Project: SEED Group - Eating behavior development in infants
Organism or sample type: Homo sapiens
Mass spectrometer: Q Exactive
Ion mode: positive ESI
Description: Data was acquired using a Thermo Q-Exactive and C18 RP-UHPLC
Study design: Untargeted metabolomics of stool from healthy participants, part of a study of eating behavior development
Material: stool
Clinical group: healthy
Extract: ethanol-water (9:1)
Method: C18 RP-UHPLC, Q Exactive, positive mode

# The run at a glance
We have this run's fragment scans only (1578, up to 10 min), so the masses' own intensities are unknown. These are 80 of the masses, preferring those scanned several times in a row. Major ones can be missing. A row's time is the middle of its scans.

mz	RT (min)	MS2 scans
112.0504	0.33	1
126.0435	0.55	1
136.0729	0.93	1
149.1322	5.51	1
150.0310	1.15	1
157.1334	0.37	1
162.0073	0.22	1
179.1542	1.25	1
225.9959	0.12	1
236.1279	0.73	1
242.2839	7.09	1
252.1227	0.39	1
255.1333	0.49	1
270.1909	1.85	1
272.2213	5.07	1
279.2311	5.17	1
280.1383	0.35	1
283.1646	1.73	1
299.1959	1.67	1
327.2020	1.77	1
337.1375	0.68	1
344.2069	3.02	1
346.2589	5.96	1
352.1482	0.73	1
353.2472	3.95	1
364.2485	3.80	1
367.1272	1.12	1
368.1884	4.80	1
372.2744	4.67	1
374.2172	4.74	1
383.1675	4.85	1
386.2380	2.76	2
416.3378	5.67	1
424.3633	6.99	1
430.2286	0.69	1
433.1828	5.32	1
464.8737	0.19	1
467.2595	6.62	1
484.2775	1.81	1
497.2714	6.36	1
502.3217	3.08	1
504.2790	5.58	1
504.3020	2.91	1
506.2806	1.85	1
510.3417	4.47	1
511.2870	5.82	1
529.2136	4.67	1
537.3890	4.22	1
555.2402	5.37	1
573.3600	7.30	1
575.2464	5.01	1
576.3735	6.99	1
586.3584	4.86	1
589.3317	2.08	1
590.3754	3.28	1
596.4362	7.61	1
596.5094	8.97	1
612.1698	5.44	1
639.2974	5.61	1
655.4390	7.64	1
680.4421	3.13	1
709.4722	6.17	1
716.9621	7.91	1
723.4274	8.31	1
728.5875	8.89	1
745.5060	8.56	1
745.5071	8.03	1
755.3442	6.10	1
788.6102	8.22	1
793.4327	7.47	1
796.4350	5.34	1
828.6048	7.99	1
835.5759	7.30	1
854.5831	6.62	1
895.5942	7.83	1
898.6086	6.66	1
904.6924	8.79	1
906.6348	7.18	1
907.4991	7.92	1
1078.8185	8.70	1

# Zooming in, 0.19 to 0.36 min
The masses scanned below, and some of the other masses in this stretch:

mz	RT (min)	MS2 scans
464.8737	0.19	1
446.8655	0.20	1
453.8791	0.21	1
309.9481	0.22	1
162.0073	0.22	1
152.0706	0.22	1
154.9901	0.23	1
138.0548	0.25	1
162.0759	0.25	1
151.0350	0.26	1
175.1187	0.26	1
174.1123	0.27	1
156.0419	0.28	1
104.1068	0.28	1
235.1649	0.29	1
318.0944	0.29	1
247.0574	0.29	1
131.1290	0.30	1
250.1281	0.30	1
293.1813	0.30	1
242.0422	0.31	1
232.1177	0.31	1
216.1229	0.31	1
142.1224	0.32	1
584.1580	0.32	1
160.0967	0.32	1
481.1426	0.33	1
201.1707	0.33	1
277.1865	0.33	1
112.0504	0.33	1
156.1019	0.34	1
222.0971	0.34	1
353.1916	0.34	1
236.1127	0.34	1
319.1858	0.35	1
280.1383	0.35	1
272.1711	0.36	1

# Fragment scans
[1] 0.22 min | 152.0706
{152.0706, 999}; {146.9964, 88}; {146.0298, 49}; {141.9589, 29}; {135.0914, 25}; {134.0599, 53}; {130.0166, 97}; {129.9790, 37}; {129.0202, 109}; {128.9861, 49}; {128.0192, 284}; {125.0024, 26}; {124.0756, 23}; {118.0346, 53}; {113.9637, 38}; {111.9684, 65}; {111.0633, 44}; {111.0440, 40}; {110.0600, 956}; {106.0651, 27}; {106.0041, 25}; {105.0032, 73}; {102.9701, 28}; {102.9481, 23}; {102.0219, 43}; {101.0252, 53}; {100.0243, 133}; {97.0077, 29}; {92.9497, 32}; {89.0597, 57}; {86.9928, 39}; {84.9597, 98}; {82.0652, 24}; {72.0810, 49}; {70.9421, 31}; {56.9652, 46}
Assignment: C8H10NO2+; most likely C8H9NO2 as [M+H]+. No structure assigned. Estimated probability 0.94.
Annotated peaks: 152.0706 = C8H10NO2+ (precursor); 134.0599 = C8H8NO+; 111.0440 = C6H7O2+; 110.0600 = C6H8NO+
Candidates for C8H9NO2 [M+H]+, with the chance of each: 43% Acetaminophen, CC(=O)Nc1ccc(O)cc1; 4% N-(6-oxocyclohexa-1,4-dien-1-yl)acetamide, CC(=O)NC1=CCC=CC1=O; 53% not listed

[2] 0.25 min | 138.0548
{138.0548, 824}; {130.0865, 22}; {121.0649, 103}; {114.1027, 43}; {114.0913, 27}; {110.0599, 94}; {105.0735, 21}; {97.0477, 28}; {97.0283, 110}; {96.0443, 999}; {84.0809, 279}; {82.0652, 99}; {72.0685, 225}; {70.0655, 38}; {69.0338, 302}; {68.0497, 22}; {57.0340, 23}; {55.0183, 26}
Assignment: Composition C7H8NO2+; not identified further. Possibly formed in the source. Estimated probability 1.00.
Annotated peaks: 138.0548 = C7H8NO2+ (precursor); 110.0599 = C6H8NO+; 97.0283 = C5H5O2+; 96.0443 = C5H6NO+; 82.0652 = C5H8N+; 69.0338 = C4H5O+

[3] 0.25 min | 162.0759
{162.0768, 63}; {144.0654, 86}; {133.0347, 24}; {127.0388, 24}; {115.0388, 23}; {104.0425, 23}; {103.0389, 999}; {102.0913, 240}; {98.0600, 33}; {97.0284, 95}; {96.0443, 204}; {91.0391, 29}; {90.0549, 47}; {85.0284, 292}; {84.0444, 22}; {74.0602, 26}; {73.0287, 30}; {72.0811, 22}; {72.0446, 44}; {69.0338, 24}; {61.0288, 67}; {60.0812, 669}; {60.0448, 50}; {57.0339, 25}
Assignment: Composition C6H12NO4+; not identified further. Estimated probability 1.00.
Annotated peaks: 162.0768 = C6H12NO4+ (precursor); 144.0654 = C6H10NO3+; 103.0389 = C4H7O3+; 97.0284 = C5H5O2+; 96.0443 = C5H6NO+; 90.0549 = C3H8NO2+; 85.0284 = C4H5O2+; 72.0446 = C3H6NO+; 61.0288 = C2H5O2+; 60.0812 = C3H10N+; 60.0448 = C2H6NO+

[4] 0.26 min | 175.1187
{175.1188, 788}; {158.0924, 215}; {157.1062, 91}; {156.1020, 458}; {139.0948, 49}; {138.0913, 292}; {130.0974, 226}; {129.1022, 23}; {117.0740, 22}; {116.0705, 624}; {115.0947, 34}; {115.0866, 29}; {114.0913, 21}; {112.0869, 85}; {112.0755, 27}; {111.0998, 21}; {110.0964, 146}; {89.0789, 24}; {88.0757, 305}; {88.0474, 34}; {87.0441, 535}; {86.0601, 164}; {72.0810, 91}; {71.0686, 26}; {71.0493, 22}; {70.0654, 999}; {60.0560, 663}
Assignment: [M+H]+ of C6H14N4O2. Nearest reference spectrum Arginine, N=C(N)NCCCC(N)C(=O)O; the fit is partial, so an isomer is as likely. Belongs to Organic acids and derivatives > Carboxylic acids and derivatives.
Annotated peaks: 175.1188 = C6H15N4O2+ (precursor); 158.0924 = C6H12N3O2+; 130.0974 = C5H12N3O+; 116.0705 = C5H10NO2+; 115.0866 = C5H11N2O+; 112.0869 = C5H10N3+; 72.0810 = C4H10N+; 71.0493 = C4H7O+; 70.0654 = C4H8N+

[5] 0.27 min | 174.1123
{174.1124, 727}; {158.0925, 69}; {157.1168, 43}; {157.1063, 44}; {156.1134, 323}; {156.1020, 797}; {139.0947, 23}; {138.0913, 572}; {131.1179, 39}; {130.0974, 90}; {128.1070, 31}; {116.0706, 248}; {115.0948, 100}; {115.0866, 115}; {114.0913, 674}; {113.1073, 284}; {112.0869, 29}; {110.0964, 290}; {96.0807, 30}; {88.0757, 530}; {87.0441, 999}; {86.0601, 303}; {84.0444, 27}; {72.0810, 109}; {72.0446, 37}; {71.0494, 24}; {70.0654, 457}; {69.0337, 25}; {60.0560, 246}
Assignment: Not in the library, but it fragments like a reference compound (CC(CO)NCCCC(=O)O) offset by +12.0000 = +C. That gives C8H15NO3 ([M+H]+). The formula is firmer than the structure.
Annotated peaks: 174.1124 = C8H16NO3+ (precursor); 156.1020 = C8H14NO2+; 138.0913 = C8H12NO+; 116.0706 = C5H10NO2+; 114.0913 = C6H12NO+; 110.0964 = C7H12N+; 88.0757 = C4H10NO+; 87.0441 = C4H7O2+; 86.0601 = C4H8NO+; 70.0654 = C4H8N+; 69.0337 = C4H5O+

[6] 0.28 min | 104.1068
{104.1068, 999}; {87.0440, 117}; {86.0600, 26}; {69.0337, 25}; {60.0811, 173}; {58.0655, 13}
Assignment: Best structure, with high confidence: Choline, C[N+](C)(C)CCO (C5H14NO, [M]+). Estimated probability 0.95. Likely class: Organonitrogen compounds.
Annotated peaks: 104.1068 = C5H14NO+ (precursor); 60.0811 = C3H10N+ protonated trimethylamine; 58.0655 = C3H8N+ dimethyliminium
Candidates for C5H14NO [M]+, with the chance of each: 95% Choline, C[N+](C)(C)CCO; 5% not listed

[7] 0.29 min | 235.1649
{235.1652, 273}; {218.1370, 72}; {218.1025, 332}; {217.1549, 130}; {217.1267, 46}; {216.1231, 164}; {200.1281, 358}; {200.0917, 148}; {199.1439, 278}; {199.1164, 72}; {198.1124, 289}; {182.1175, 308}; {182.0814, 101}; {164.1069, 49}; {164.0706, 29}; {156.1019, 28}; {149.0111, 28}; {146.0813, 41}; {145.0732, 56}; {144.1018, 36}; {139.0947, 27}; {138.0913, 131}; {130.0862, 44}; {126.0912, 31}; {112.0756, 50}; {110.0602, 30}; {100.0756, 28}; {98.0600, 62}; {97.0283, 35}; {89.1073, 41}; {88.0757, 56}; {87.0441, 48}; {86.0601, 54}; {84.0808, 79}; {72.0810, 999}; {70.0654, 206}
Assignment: C10H23N2O4+; most likely C10H22N2O4 as [M+H]+. No structure assigned. Estimated probability 0.94.
Annotated peaks: 235.1652 = C10H23N2O4+ (precursor); 217.1549 = C10H21N2O3+; 200.1281 = C10H18NO3+; 199.1439 = C10H19N2O2+; 182.1175 = C10H16NO2+; 164.1069 = C10H14NO+; 146.0813 = C6H12NO3+; 138.0913 = C8H12NO+; 130.0862 = C6H12NO2+; 112.0756 = C6H10NO+; 98.0600 = C5H8NO+; 89.1073 = C4H13N2+; 88.0757 = C4H10NO+; 87.0441 = C4H7O2+; 86.0601 = C4H8NO+; 84.0808 = C5H10N+; 72.0810 = C4H10N+; 70.0654 = C4H8N+

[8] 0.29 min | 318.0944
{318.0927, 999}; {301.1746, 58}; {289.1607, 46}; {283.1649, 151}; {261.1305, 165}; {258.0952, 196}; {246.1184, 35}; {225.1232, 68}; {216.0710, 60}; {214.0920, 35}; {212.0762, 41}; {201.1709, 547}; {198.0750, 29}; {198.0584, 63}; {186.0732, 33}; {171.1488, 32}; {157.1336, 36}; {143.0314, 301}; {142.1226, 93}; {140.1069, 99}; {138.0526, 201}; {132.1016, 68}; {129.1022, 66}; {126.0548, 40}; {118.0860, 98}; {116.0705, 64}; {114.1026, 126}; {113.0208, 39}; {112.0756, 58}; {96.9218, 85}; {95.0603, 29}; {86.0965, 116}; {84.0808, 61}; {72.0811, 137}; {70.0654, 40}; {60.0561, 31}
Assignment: Fragments with one fitting formula: 157.1336 C8H17N2O+, 140.1069 C8H14NO+, 129.1022 C6H13N2O+, 126.0548 C6H8NO2+, 118.0860 C5H12NO2+, 116.0705 C5H10NO2+, 114.1026 C5H12N3+, 112.0756 C6H10NO+, 95.0603 C5H7N2+, 86.0965 C5H12N+, 84.0808 C5H10N+, 72.0811 C4H10N+, 70.0654 C4H8N+. Possible markers: 86.0965 (leucine or isoleucine immonium).

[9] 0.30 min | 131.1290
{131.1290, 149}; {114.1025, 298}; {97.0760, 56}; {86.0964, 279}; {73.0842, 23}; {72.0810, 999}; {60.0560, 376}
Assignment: Putatively Agmatine (C5H14N4, [M+H]+): N=C(N)NCCCCN. Belongs to Organic nitrogen compounds / Organonitrogen compounds.
Annotated peaks: 131.1290 = C5H15N4+ (precursor); 114.1025 = C5H12N3+; 72.0810 = C4H10N+

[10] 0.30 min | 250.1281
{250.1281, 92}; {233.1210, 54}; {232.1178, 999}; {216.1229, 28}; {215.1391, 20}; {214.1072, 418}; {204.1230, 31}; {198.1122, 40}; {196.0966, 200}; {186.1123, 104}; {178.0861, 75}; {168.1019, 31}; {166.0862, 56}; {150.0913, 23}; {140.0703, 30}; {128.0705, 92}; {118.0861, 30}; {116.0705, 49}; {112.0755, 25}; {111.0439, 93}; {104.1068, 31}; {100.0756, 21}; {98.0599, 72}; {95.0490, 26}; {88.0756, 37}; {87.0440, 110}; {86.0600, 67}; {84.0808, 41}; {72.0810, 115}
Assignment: C10H20NO6+; most likely C10H19NO6 as [M+H]+. No structure assigned. Estimated probability 0.93.
Annotated peaks: 250.1281 = C10H20NO6+ (precursor); 232.1178 = C10H18NO5+; 214.1072 = C10H16NO4+; 196.0966 = C10H14NO3+; 186.1123 = C9H16NO3+; 178.0861 = C10H12NO2+; 166.0862 = C9H12NO2+; 128.0705 = C6H10NO2+; 116.0705 = C5H10NO2+; 111.0439 = C6H7O2+; 98.0599 = C5H8NO+; 87.0440 = C4H7O2+; 86.0600 = C4H8NO+; 84.0808 = C5H10N+; 72.0810 = C4H10N+

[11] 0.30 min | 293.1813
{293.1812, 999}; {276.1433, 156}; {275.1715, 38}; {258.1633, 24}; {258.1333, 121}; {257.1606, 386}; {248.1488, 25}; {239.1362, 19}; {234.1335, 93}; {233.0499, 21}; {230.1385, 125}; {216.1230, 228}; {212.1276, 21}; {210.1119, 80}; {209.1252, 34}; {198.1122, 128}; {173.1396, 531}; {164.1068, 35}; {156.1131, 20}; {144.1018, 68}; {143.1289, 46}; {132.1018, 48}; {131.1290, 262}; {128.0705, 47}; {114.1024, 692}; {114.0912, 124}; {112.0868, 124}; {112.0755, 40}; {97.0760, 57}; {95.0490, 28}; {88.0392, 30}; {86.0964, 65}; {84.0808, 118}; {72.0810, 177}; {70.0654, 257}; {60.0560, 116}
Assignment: C11H25N4O5+; most likely C11H24N4O5 as [M+H]+. No structure assigned. Estimated probability 0.95. Likely class: Organooxygen compounds.
Annotated peaks: 293.1812 = C11H25N4O5+ (precursor); 275.1715 = C11H23N4O4+; 257.1606 = C11H21N4O3+; 234.1335 = C10H20NO5+; 216.1230 = C10H18NO4+; 209.1252 = C6H17N4O4+; 198.1122 = C10H16NO3+; 173.1396 = C7H17N4O+; 164.1068 = C10H14NO+; 144.1018 = C7H14NO2+; 143.1289 = C6H15N4+; 132.1018 = C6H14NO2+; 131.1290 = C5H15N4+; 128.0705 = C6H10NO2+; 114.1024 = C5H12N3+; 114.0912 = C6H12NO+; 112.0868 = C5H10N3+; 112.0755 = C6H10NO+; 97.0760 = C5H9N2+; 95.0490 = C6H7O+; 88.0392 = C3H6NO2+; 86.0964 = C5H12N+; 84.0808 = C5H10N+; 72.0810 = C4H10N+; 70.0654 = C4H8N+
Candidates for C11H24N4O5 [M+H]+, with the chance of each: 10% NC(N)=NCCCCNCC(=O)C(O)C(O)C(O)CO (in silico); 5% NC(N)=NCCCCNC(C=O)C(O)C(O)C(O)CO (in silico); 3% NC(N)=NCCCCNCC1(O)OCC(O)C(O)C1O (in silico); 82% not listed

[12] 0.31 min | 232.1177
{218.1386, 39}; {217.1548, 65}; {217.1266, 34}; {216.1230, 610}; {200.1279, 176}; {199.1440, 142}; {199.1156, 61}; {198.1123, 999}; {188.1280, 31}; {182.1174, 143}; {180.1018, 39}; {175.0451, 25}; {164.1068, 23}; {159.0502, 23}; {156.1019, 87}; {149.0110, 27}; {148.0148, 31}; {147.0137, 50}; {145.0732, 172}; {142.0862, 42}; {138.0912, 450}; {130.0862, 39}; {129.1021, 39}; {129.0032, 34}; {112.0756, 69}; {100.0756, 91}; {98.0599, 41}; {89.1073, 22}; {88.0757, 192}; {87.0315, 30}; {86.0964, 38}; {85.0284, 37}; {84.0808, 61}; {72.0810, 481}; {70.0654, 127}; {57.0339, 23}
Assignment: Comes out with scan 10, and together they fit one molecule, C10H19NO6, as [M+H]+ there and [M+H-H2O]+ here. The ion is then C10H18NO5+.

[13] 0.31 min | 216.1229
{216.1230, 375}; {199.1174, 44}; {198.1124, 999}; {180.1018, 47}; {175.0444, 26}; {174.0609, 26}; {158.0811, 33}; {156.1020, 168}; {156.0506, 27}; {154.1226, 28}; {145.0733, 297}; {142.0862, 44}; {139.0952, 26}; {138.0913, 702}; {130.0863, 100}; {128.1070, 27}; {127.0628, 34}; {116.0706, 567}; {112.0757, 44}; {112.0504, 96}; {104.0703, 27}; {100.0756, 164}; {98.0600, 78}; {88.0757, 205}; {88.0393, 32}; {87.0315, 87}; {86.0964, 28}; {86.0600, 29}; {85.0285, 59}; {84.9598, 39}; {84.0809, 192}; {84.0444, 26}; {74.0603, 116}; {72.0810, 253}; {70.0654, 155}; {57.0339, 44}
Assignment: Composition C10H18NO4+; not identified further. Estimated probability 0.99.
Annotated peaks: 216.1230 = C10H18NO4+ (precursor); 198.1124 = C10H16NO3+; 180.1018 = C10H14NO2+; 156.1020 = C8H14NO2+; 142.0862 = C7H12NO2+; 138.0913 = C8H12NO+; 130.0863 = C6H12NO2+; 116.0706 = C5H10NO2+; 112.0757 = C6H10NO+; 100.0756 = C5H10NO+; 98.0600 = C5H8NO+; 88.0757 = C4H10NO+; 85.0285 = C4H5O2+; 84.0809 = C5H10N+; 74.0603 = C3H8NO+; 72.0810 = C4H10N+; 70.0654 = C4H8N+; 57.0339 = C3H5O+

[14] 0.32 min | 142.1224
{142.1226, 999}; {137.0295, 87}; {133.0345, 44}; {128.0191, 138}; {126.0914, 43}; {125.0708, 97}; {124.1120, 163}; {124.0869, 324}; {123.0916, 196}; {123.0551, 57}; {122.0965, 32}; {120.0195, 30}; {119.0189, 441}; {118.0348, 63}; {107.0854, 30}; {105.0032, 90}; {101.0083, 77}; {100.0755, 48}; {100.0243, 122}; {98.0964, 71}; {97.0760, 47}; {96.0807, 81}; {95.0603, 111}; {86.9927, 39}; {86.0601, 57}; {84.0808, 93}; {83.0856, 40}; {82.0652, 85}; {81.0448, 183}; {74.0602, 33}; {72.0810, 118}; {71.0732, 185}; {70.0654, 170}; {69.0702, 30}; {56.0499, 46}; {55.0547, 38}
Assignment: Composition C8H16NO+; not identified further.

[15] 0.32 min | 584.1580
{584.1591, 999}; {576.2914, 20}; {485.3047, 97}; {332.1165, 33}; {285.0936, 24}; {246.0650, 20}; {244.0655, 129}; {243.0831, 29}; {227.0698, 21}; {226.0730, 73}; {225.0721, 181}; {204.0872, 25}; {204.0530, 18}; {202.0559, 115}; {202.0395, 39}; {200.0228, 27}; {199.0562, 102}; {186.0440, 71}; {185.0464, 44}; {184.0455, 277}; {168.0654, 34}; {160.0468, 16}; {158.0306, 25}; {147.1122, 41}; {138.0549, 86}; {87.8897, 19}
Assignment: C20H35KNO16+; most likely C20H35NO16 as [M+K]+. No structure assigned. This scan alone may not settle the call. Estimated probability 0.79.
Annotated peaks: 584.1591 = C20H35KNO16+ (precursor); 244.0655 = C6H14NO9+; 227.0698 = C14H11O3+; 204.0872 = C8H14NO5+; 202.0559 = C4H12NO8+; 202.0395 = C10H11KO2+•; 186.0440 = C10H11KO+•; 184.0455 = C4H10NO7+; 168.0654 = C8H10NO3+; 138.0549 = C7H8NO2+

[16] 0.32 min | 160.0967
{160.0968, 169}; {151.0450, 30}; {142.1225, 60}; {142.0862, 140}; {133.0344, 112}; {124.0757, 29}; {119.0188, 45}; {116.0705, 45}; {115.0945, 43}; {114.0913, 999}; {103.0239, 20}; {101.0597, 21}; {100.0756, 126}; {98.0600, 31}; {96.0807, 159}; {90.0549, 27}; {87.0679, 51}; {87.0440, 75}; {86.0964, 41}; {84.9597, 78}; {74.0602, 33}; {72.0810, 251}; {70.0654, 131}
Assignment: Composition C7H14NO3+; not identified further. Estimated probability 1.00.
Annotated peaks: 160.0968 = C7H14NO3+ (precursor); 142.0862 = C7H12NO2+; 116.0705 = C5H10NO2+; 114.0913 = C6H12NO+; 100.0756 = C5H10NO+; 96.0807 = C6H10N+; 87.0440 = C4H7O2+; 86.0964 = C5H12N+; 72.0810 = C4H10N+; 70.0654 = C4H8N+

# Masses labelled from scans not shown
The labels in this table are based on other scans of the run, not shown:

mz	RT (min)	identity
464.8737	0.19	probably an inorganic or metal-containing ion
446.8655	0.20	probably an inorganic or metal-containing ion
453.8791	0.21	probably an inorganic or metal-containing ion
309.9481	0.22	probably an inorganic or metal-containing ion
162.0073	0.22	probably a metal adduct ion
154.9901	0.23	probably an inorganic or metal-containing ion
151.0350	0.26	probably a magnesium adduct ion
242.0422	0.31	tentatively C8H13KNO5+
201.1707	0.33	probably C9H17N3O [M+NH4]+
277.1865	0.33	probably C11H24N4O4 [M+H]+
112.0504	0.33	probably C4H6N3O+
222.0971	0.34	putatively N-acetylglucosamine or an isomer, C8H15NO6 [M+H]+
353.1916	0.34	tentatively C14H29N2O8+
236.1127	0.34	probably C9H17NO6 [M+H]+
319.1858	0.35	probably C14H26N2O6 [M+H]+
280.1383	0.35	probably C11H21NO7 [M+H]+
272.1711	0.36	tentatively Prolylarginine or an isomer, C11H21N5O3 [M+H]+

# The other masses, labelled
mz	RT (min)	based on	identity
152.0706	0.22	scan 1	probably C8H9NO2 [M+H]+
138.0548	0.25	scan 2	C7H8NO2+
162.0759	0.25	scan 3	C6H12NO4+
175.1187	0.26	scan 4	tentatively Arginine or an isomer, C6H14N4O2 [M+H]+
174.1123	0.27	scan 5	probably C8H15NO3 [M+H]+
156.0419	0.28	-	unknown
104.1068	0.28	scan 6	Choline, C5H14NO [M]+
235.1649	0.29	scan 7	probably C10H22N2O4 [M+H]+
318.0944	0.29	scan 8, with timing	probably [M+K]+ of the molecule that gives 280.1383 (C11H21NO7)
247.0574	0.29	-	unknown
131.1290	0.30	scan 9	putatively Agmatine, C5H14N4 [M+H]+
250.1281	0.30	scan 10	probably C10H19NO6 [M+H]+
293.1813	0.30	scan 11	probably C11H24N4O5 [M+H]+
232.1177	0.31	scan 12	probably C10H18NO5+
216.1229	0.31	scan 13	C10H18NO4+
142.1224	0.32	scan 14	probably C8H16NO+
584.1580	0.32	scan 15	probably C20H35NO16 [M+K]+
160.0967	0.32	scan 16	C7H14NO3+
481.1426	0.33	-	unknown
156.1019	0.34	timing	probably [M+H-H2O]+ of the molecule that gives 174.1123 (C8H15NO3)

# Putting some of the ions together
- At 0.27 min, 2 masses probably come from one molecule, C8H15NO3: 174.1123 [M+H]+ and 156.1019 [M+H-H2O]+.
- At 0.35 min, 2 masses probably come from one molecule, C11H21NO7: 280.1383 [M+H]+ and 318.0944 [M+K]+.